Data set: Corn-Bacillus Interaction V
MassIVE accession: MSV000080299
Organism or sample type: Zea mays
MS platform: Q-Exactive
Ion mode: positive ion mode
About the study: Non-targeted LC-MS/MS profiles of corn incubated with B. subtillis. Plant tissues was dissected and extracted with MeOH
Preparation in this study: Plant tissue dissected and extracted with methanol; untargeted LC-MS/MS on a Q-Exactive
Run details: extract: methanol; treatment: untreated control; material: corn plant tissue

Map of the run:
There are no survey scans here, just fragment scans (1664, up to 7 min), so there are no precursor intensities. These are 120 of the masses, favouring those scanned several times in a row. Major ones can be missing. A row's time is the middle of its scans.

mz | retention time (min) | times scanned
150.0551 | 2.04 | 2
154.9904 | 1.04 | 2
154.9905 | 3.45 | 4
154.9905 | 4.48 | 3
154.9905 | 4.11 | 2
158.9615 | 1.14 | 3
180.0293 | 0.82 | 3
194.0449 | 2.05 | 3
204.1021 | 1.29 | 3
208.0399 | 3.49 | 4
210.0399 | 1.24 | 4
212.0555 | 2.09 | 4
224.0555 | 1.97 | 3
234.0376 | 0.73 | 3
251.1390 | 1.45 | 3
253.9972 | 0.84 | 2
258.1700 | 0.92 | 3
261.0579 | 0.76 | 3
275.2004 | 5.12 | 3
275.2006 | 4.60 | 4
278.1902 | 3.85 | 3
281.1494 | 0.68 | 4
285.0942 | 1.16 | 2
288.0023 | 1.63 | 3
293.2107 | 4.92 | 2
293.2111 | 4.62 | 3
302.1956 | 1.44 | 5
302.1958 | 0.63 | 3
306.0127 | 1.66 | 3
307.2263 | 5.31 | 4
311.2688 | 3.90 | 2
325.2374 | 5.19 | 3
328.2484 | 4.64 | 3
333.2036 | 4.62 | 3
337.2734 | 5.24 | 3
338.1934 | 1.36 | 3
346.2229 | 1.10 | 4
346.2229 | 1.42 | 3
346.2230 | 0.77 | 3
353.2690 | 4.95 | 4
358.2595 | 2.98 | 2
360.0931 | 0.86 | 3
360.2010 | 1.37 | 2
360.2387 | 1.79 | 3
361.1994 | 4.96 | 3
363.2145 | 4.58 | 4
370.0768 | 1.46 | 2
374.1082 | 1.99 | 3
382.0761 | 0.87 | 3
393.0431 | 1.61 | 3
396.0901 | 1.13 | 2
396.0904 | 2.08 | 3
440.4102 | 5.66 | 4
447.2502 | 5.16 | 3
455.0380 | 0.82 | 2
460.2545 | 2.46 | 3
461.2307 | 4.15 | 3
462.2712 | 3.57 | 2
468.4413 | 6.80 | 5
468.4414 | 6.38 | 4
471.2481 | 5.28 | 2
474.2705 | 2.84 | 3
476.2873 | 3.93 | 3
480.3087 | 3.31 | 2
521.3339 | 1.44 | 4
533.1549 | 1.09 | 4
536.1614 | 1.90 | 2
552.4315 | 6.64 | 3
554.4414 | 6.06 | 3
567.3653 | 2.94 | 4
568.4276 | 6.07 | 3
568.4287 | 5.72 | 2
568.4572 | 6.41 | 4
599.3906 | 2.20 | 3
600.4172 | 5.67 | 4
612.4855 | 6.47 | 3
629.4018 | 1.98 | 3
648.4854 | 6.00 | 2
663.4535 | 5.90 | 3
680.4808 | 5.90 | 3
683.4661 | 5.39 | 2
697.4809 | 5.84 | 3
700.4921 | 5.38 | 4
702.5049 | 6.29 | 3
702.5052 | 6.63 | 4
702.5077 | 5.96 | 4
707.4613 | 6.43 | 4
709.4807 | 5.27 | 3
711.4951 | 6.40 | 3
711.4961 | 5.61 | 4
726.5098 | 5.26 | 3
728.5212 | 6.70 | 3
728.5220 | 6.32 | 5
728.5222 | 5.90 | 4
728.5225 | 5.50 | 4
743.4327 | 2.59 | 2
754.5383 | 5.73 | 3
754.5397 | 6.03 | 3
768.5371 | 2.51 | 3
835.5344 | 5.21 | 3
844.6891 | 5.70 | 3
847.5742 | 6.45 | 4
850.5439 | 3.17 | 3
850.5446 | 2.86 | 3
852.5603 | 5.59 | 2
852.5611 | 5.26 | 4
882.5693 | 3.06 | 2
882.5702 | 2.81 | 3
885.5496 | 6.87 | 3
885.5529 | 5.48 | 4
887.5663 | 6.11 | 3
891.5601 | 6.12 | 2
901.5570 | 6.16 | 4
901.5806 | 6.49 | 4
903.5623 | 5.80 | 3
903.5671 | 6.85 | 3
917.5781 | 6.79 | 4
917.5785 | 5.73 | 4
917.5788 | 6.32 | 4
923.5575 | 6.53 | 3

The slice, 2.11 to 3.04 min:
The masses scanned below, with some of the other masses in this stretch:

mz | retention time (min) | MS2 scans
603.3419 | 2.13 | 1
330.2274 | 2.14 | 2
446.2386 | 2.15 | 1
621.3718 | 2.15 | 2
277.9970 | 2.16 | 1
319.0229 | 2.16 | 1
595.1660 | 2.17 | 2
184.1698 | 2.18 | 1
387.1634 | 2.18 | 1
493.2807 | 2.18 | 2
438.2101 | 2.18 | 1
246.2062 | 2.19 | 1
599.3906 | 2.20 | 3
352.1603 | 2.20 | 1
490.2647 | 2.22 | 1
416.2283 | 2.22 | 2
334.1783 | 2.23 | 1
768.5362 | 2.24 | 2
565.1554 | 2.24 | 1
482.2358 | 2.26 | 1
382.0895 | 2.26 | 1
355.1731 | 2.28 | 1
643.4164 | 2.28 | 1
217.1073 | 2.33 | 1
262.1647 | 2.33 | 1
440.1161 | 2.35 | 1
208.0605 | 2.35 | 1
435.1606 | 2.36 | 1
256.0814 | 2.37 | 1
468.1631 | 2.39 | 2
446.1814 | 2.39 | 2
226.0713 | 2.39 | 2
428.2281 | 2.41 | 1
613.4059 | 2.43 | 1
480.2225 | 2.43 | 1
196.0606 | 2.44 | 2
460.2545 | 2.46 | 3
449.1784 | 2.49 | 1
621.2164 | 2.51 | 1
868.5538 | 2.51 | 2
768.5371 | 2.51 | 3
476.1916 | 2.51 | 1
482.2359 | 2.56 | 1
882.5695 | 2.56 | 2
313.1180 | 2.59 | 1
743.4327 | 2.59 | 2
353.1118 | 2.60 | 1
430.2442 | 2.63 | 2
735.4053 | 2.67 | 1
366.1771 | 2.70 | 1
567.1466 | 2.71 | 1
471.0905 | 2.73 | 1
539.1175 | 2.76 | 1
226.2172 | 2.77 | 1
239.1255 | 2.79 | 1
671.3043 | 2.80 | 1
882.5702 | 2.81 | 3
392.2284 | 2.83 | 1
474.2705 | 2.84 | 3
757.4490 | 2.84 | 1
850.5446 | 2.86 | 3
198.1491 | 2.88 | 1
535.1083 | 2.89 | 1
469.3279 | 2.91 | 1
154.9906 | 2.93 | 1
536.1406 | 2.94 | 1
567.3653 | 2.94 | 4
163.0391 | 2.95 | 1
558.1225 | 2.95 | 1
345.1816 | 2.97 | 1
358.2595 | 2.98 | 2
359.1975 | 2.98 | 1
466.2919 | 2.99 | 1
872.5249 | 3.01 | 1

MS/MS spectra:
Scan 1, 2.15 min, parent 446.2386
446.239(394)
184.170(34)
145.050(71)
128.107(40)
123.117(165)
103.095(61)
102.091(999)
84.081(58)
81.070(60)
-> Ion formula probably C21H36NO9+.
Candidates for C21H35NO9 [M+H]+, with the chance of each:
  0.21 CC1(C)CC(OC(=O)CCC(=O)OCCOC(=O)CCC(=O)O)CC(C)(C)N1CCO (in silico)
  0.79 other
Assigned peaks:
  446.239 precursor
  145.050 C6H9O4+
  102.091 C5H12NO+
  84.081 C5H10N+
  81.070 C6H9+

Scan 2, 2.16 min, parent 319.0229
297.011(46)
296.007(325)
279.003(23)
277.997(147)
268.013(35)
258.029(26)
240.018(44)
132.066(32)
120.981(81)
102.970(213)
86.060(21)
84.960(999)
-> Probably not a sample metabolite as such: calcium adduct ion, CaC12H11N2O6+.

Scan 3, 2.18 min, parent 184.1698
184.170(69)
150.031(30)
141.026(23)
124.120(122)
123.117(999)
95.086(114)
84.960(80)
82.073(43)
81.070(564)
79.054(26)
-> Ion formula C11H22NO+; adduct and structure open.
Assigned peaks:
  184.170 precursor
  95.086 C7H11+ (C4H11NO lost)
  81.070 C6H9+ (C5H13NO lost)

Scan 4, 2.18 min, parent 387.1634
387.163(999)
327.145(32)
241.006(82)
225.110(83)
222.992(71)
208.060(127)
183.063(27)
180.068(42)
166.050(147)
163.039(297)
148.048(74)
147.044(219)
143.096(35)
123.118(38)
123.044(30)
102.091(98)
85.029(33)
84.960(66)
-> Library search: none. Formula: undetermined. Precursor loses C6H10O5 to 225.110. By mass alone: 85.029 C4H5O2+.

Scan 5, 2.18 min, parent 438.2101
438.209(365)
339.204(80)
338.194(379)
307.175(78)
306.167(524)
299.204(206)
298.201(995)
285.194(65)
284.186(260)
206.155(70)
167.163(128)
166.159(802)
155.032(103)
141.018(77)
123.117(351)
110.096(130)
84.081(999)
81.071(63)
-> C20H33NNaO8+; most likely C20H33NO8 as [M+Na]+. No structure assigned.
Assigned peaks:
  438.209 precursor
  338.194 C16H29NNaO5+ (C4H4O3 lost)
  307.175 C14H27O7+ (C6H6NNaO lost)
  306.167 C15H25NNaO4+ (C5H8O4 lost)
  284.186 C15H26NO4+ (C5H7NaO4 lost)
  206.155 C13H20NO+
  166.159 C11H20N+
  155.032 C5H8NaO4+
  141.018 C6H5O4+
  110.096 C7H12N+
  84.081 C5H10N+
  81.071 C6H9+

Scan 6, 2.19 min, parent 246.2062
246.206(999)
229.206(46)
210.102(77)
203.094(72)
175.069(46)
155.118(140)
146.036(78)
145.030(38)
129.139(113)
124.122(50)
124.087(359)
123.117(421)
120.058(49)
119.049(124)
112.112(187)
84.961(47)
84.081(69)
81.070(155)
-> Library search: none. Formula: undetermined. By mass alone: 112.112 C7H14N+, 84.081 C5H10N+. Possible markers: 84.081 (lysine or pipecolate immonium).

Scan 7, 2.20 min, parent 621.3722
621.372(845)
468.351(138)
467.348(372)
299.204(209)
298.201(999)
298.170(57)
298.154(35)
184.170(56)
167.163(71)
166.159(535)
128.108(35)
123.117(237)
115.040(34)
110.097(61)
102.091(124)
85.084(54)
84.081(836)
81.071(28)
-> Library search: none. Formula: undetermined. By mass alone: 166.159 C11H20N+, 110.097 C7H12N+, 84.081 C5H10N+. Possible markers: 84.081 (lysine or pipecolate immonium).

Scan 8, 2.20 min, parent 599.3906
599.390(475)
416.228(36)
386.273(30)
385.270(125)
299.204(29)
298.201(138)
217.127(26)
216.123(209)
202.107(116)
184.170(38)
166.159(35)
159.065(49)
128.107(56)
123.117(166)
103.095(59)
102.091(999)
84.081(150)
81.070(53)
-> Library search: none. Candidate ion formulas, none certain: C31H55N2O9+, score 0.28. By mass alone: 84.081 C5H10N+, 81.070 C6H9+.

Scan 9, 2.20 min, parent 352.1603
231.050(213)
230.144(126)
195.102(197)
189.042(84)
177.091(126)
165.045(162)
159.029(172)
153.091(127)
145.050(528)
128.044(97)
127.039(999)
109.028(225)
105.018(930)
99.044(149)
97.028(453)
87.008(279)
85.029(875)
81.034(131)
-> C14H26NO9+; most likely C14H22O9 as [M+NH4]+. No structure assigned.
Assigned peaks:
  195.102 C11H15O3+
  177.091 C11H13O2+
  159.029 C6H7O5+ (C8H19NO4 lost)
  153.091 C9H13O2+ (C5H13NO7 lost)
  145.050 C6H9O4+
  127.039 C6H7O3+
  109.028 C6H5O2+
  105.018 C3H5O4+
  99.044 C5H7O2+
  97.028 C5H5O2+
  87.008 C3H3O3+
  85.029 C4H5O2+
  81.034 C5H5O+

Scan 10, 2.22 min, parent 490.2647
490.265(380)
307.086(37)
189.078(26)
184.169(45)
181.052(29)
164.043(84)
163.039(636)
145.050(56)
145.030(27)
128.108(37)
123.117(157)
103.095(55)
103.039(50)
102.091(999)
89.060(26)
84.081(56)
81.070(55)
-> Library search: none. Formula: undetermined. By mass alone: 84.081 C5H10N+, 81.070 C6H9+.

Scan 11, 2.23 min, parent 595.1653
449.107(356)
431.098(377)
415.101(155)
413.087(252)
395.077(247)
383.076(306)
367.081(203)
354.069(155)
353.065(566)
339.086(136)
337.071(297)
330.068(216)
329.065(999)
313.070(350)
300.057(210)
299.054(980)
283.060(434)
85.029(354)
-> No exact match. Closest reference: Neoeriocitrin, CC1OC(OC2C(Oc3cc(O)c4c(c3)OC(c3ccc(O)c(O)c3)CC4=O)OC(CO)C(O)C2O)C(O)C(O)C1O ([M+H-H2O]+ 579.1708), shifted by +15.9949 (+O). Ion formula C27H31O15+. Probably an extra oxygen (hydroxylated or oxidized form); the site is not known. The scaffold is a hypothesis.
Assigned peaks:
  449.107 C21H21O11+ (C6H10O4 lost)
  431.098 C21H19O10+ (C6H12O5 lost)
  415.101 C21H19O9+ (C6H12O6 lost)
  413.087 C21H17O9+ (C6H14O6 lost)
  383.076 C20H15O8+
  367.081 C20H15O7+
  353.065 C19H13O7+
  339.086 C19H15O6+
  337.071 C19H13O6+
  329.065 C17H13O7+
  313.070 C17H13O6+
  299.054 C16H11O6+
  283.060 C16H11O5+
  85.029 C4H5O2+

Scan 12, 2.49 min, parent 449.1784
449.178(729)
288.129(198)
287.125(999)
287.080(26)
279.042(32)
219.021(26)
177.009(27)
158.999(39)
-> C21H30NaO9+; most likely C21H30O9 as [M+Na]+. No structure assigned.
Assigned peaks:
  449.178 precursor
  287.125 C15H20NaO4+ (C6H10O5 lost)

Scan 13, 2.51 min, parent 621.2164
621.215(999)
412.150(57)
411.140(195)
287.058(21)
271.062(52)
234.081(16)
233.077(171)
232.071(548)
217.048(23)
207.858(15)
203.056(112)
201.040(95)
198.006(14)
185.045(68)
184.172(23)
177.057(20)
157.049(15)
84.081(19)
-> C28H38NaO14+; most likely C28H38O14 as [M+Na]+. No structure assigned.
Candidates for C28H38O14 [M+Na]+, with the chance of each:
  0.49 COc1cc(C(OC2OC(CO)C(O)C(O)C2O)C(CO)Oc2c(OC)cc(C=CCO)cc2OC)cc(OC)c1O
  0.10 COc1cc(C(O)C(COC2OC(CO)C(O)C(O)C2O)Oc2c(OC)cc(CC=CO)cc2OC)cc(OC)c1O
  0.04 COc1cc(C(O)C(COC2C(O)OC(CO)C(O)C2O)Oc2c(OC)cc(C=CCO)cc2OC)cc(OC)c1O
  0.37 other
Assigned peaks:
  621.215 precursor
  412.150 C21H25NaO7+•
  411.140 C21H24NaO7+
  233.077 C11H14NaO4+
  232.071 C11H13NaO4+•
  203.056 C8H11O6+
  201.040 C8H9O6+
  185.045 C8H9O5+

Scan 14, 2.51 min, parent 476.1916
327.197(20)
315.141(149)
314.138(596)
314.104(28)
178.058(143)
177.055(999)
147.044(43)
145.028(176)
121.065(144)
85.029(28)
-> C24H30NO9+; most likely C24H29NO9 as [M+H]+. No structure assigned. Class: Organooxygen compounds.
Candidates for C24H29NO9 [M+H]+, with the chance of each:
  0.47 COc1cc(C=CC(=O)NCCc2ccc(O)cc2)ccc1OC1OC(CO)C(O)C(O)C1O
  0.30 N-feruloyl tyramine-4-O-glucoside, COc1cc(C=CC(=O)NCCc2ccc(OC3OC(CO)C(O)C(O)C3O)cc2)ccc1O
  0.23 other
Assigned peaks:
  314.138 C18H20NO4+ (C6H10O5 lost)
  177.055 C10H9O3+
  147.044 C9H7O2+
  145.028 C9H5O2+
  121.065 C8H9O+

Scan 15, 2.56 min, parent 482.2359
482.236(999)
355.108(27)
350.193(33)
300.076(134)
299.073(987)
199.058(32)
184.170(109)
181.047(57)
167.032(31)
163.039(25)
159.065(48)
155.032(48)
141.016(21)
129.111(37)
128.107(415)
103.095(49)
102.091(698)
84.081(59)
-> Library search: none. Candidate ion formulas, none certain: C22H37NNaO9+, score 0.12. By mass alone: 84.081 C5H10N+.

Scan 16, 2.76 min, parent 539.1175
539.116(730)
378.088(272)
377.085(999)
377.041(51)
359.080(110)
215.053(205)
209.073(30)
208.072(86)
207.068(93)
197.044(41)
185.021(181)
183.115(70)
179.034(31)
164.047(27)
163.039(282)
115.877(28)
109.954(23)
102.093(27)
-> Level 3: C25H24O12 | [M+Na]+ | Isochlorogenic acid A or isomer | O=C(C=Cc1ccc(O)c(O)c1)OC1CC(O)(C(=O)O)CC(OC(=O)C=Cc2ccc(O)c(O)c2)C1O. (Organic oxygen compounds / Organooxygen compounds).
Assigned peaks:
  539.116 precursor
  215.053 C7H12NaO6+
  197.044 C9H9O5+
  185.021 C9H6NaO3+
  179.034 C9H7O4+
  163.039 C9H7O3+

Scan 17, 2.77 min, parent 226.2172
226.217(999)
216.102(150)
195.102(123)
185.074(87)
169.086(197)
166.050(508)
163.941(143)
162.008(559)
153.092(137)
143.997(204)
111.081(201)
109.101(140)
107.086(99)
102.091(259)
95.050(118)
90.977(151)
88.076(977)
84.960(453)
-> Ion formula probably C14H28NO+.

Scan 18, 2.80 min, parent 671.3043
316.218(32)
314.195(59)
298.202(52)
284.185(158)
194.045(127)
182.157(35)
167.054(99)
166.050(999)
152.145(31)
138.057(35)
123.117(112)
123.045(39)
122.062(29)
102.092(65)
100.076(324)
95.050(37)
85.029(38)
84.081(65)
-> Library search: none. Formula: undetermined. By mass alone: 84.081 C5H10N+.

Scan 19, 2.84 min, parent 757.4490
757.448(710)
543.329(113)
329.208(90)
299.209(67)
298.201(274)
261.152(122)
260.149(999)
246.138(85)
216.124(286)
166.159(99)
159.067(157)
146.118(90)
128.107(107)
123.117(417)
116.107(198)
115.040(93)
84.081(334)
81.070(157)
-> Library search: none. Formula: undetermined. By mass alone: 166.159 C11H20N+, 84.081 C5H10N+, 81.070 C6H9+. Possible markers: 84.081 (lysine or pipecolate immonium).

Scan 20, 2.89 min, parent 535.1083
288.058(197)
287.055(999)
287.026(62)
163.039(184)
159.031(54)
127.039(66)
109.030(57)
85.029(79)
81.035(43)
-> [M+H]+ of C24H22O14; probably UNII-Y21Y84KXUM, O=C(O)CC(=O)OCC1OC(Oc2c(-c3ccc(O)cc3)oc3cc(O)cc(O)c3c2=O)C(O)C(O)C1O or a near isomer. Class: Flavonoids.
Assigned peaks:
  287.055 C15H11O6+
  287.026 C7H11O12+
  163.039 C9H7O3+
  127.039 C6H7O3+
  85.029 C4H5O2+

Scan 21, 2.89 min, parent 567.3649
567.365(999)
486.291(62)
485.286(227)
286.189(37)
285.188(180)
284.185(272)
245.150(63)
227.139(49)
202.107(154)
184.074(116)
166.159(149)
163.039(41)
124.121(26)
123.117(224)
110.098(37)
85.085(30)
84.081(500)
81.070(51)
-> Possibly a dimer of the ion at 284.185. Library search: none. Candidate ion formulas, none certain: C30H51N2O8+, score 0.14. By mass alone: 166.159 C11H20N+, 84.081 C5H10N+, 81.070 C6H9+. Possible markers: 84.081 (lysine or pipecolate immonium).

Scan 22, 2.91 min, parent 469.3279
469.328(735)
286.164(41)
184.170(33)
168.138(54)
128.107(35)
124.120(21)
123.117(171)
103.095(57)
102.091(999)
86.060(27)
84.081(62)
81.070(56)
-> Ion formula probably C25H45N2O6+.
Assigned peaks:
  469.328 precursor
  286.164 C14H24NO5+ (C11H21NO lost)
  168.138 C10H18NO+
  102.091 C5H12NO+
  84.081 C5H10N+
  81.070 C6H9+

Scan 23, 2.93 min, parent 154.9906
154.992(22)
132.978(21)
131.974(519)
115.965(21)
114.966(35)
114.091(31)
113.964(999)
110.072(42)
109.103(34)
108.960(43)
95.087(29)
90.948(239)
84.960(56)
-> Likely inorganic or metal-containing ion.

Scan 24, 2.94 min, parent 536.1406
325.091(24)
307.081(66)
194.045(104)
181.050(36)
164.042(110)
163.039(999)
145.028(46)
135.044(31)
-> C24H26NO13+; most likely C24H22O13 as [M+NH4]+. No structure assigned.
Assigned peaks:
  307.081 C15H15O7+
  194.045 C9H8NO4+
  163.039 C9H7O3+
  145.028 C9H5O2+

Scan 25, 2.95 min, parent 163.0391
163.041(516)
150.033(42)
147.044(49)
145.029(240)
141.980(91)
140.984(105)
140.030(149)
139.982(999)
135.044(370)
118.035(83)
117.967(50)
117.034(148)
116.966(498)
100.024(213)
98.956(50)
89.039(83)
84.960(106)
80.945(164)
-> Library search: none. Formula: undetermined. Precursor loses H2O to 145.029, CO to 135.044, CH2O2 to 117.034. By mass alone: 89.039 C7H5+.

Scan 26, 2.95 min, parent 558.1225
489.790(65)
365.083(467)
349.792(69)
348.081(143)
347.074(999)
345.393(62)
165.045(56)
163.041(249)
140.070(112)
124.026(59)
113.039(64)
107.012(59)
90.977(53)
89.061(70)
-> Ion formula C24H25NNaO13+; adduct and structure open. This ion alone may not settle the call.
Assigned peaks:
  365.083 C15H18NaO9+ (C9H7NO4 lost)
  348.081 C15H17NaO8+•
  347.074 C15H16NaO8+
  140.070 C7H10NO2+
  113.039 C9H5+

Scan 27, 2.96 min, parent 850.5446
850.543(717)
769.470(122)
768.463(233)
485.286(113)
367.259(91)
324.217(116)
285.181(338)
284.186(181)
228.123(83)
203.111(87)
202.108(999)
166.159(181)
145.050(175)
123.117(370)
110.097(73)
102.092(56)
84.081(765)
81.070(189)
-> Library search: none. Formula: undetermined. By mass alone: 166.159 C11H20N+, 110.097 C7H12N+, 102.092 C5H12NO+, 84.081 C5H10N+, 81.070 C6H9+. Possible markers: 84.081 (lysine or pipecolate immonium).

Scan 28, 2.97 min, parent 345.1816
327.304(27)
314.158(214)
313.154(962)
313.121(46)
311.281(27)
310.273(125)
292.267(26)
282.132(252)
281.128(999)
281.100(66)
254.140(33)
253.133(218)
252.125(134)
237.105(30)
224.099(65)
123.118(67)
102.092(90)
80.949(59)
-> C19H25N2O4+; most likely C19H24N2O4 as [M+H]+. No structure assigned.
Assigned peaks:
  313.154 C18H21N2O3+ (CH4O lost)
  281.128 C17H17N2O2+
  253.133 C16H17N2O+ (C3H8O3 lost)
  252.125 C16H16N2O+•
  102.092 C5H12NO+

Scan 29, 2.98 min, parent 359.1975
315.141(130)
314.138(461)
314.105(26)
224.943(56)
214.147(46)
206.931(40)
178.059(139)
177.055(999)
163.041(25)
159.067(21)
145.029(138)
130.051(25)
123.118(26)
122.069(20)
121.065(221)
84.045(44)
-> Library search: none. Candidate ion formulas, none certain: C20H27N2O4+, score 0.28.

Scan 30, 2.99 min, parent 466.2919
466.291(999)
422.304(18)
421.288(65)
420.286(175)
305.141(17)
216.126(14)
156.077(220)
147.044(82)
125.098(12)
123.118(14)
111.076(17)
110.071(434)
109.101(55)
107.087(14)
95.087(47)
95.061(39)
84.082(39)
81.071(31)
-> Ion formula probably C24H40N3O6+.
Assigned peaks:
  466.291 precursor
  420.286 C23H38N3O4+ (CH2O2 lost)
  156.077 C6H10N3O2+
  147.044 C9H7O2+
  110.071 C5H8N3+
  109.101 C8H13+
  95.087 C7H11+
  84.082 C5H10N+
  81.071 C6H9+

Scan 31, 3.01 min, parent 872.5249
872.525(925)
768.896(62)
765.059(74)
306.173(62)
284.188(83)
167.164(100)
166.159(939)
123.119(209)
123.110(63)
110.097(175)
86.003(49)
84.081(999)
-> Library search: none. Formula: undetermined. By mass alone: 166.159 C11H20N+, 110.097 C7H12N+, 84.081 C5H10N+. Possible markers: 84.081 (lysine or pipecolate immonium).

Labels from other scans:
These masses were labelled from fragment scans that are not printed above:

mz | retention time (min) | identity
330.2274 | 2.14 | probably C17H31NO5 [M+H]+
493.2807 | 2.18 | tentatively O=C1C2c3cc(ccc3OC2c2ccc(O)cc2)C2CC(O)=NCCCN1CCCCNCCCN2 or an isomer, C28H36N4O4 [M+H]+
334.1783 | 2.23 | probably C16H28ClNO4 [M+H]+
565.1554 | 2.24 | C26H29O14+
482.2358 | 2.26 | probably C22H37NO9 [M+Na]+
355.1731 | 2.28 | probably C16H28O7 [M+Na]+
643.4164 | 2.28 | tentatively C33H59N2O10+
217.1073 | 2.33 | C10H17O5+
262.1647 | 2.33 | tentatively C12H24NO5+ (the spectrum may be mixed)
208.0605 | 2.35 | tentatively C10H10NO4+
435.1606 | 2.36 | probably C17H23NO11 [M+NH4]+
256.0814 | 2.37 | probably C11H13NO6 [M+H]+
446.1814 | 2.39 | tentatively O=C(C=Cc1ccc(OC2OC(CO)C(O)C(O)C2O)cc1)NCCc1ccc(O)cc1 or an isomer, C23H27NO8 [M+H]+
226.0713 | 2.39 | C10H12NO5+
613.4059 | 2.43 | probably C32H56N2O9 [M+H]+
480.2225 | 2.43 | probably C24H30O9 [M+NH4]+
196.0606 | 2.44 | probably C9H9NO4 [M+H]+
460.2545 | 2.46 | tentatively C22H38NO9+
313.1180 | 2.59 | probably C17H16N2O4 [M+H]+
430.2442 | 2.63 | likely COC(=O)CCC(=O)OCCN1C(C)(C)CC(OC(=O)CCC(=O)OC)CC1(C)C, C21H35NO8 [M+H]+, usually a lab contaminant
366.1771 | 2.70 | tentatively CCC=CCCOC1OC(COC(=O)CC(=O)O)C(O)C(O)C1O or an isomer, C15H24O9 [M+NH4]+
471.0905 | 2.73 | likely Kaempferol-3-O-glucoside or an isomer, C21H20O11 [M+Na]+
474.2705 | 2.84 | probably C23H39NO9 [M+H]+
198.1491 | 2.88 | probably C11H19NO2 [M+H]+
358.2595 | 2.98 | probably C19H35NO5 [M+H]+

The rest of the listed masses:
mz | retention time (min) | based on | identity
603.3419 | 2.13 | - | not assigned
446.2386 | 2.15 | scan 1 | tentatively C21H36NO9+
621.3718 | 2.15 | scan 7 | not assigned
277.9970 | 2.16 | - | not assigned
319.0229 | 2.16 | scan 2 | probably a calcium adduct ion
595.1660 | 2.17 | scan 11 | C27H31O15+
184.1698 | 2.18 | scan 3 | C11H22NO+
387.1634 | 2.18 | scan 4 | not assigned
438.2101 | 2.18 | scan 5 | probably C20H33NO8 [M+Na]+
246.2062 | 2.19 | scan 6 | not assigned
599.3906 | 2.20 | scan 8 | not assigned
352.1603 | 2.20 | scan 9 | probably C14H22O9 [M+NH4]+
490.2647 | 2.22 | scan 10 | not assigned
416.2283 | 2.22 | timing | probably [M+H]+ of the molecule that gives 438.2101 (C20H33NO8)
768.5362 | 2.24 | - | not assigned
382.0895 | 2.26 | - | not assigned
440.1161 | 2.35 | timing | probably [M+Na]+ of the molecule that gives 435.1606 (C17H23NO11)
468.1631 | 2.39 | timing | probably [M+Na]+ of the molecule that gives 446.1814 (C23H27NO8)
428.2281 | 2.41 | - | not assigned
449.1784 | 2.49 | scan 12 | probably C21H30O9 [M+Na]+
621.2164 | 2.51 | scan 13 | probably C28H38O14 [M+Na]+
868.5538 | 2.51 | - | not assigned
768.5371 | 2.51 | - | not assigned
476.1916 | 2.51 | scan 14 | probably C24H29NO9 [M+H]+
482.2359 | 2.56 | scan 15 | not assigned
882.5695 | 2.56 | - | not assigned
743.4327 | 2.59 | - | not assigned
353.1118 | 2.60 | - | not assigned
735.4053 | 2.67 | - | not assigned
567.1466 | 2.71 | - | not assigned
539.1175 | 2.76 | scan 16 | tentatively Isochlorogenic acid A or an isomer, C25H24O12 [M+Na]+
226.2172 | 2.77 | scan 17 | tentatively C14H28NO+
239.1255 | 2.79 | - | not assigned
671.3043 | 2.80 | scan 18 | not assigned
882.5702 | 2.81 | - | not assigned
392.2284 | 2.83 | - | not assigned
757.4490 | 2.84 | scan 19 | not assigned
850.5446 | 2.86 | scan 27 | not assigned
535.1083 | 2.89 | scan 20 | likely UNII-Y21Y84KXUM or an isomer, C24H22O14 [M+H]+
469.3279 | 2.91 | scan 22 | tentatively C25H45N2O6+
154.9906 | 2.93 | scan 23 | probably an inorganic or metal-containing ion
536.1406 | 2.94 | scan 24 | probably C24H22O13 [M+NH4]+
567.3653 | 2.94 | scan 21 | not assigned
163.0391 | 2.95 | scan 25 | not assigned
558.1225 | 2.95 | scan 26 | probably C24H25NNaO13+
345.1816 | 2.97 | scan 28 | probably C19H24N2O4 [M+H]+
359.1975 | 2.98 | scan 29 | not assigned
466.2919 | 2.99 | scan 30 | tentatively C24H40N3O6+
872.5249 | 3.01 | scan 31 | not assigned

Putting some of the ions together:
- At 2.18 min, 2 masses probably come from one molecule, C20H33NO8: 438.2101 [M+Na]+ and 416.2283 [M+H]+.
- At 2.36 min, 2 masses probably come from one molecule, C17H23NO11: 435.1606 [M+NH4]+ and 440.1161 [M+Na]+.
- At 2.39 min, 2 masses probably come from one molecule, tentatively O=C(C=Cc1ccc(OC2OC(CO)C(O)C(O)C2O)cc1)NCCc1ccc(O)cc1 or an isomer (C23H27NO8): 446.1814 [M+H]+ and 468.1631 [M+Na]+.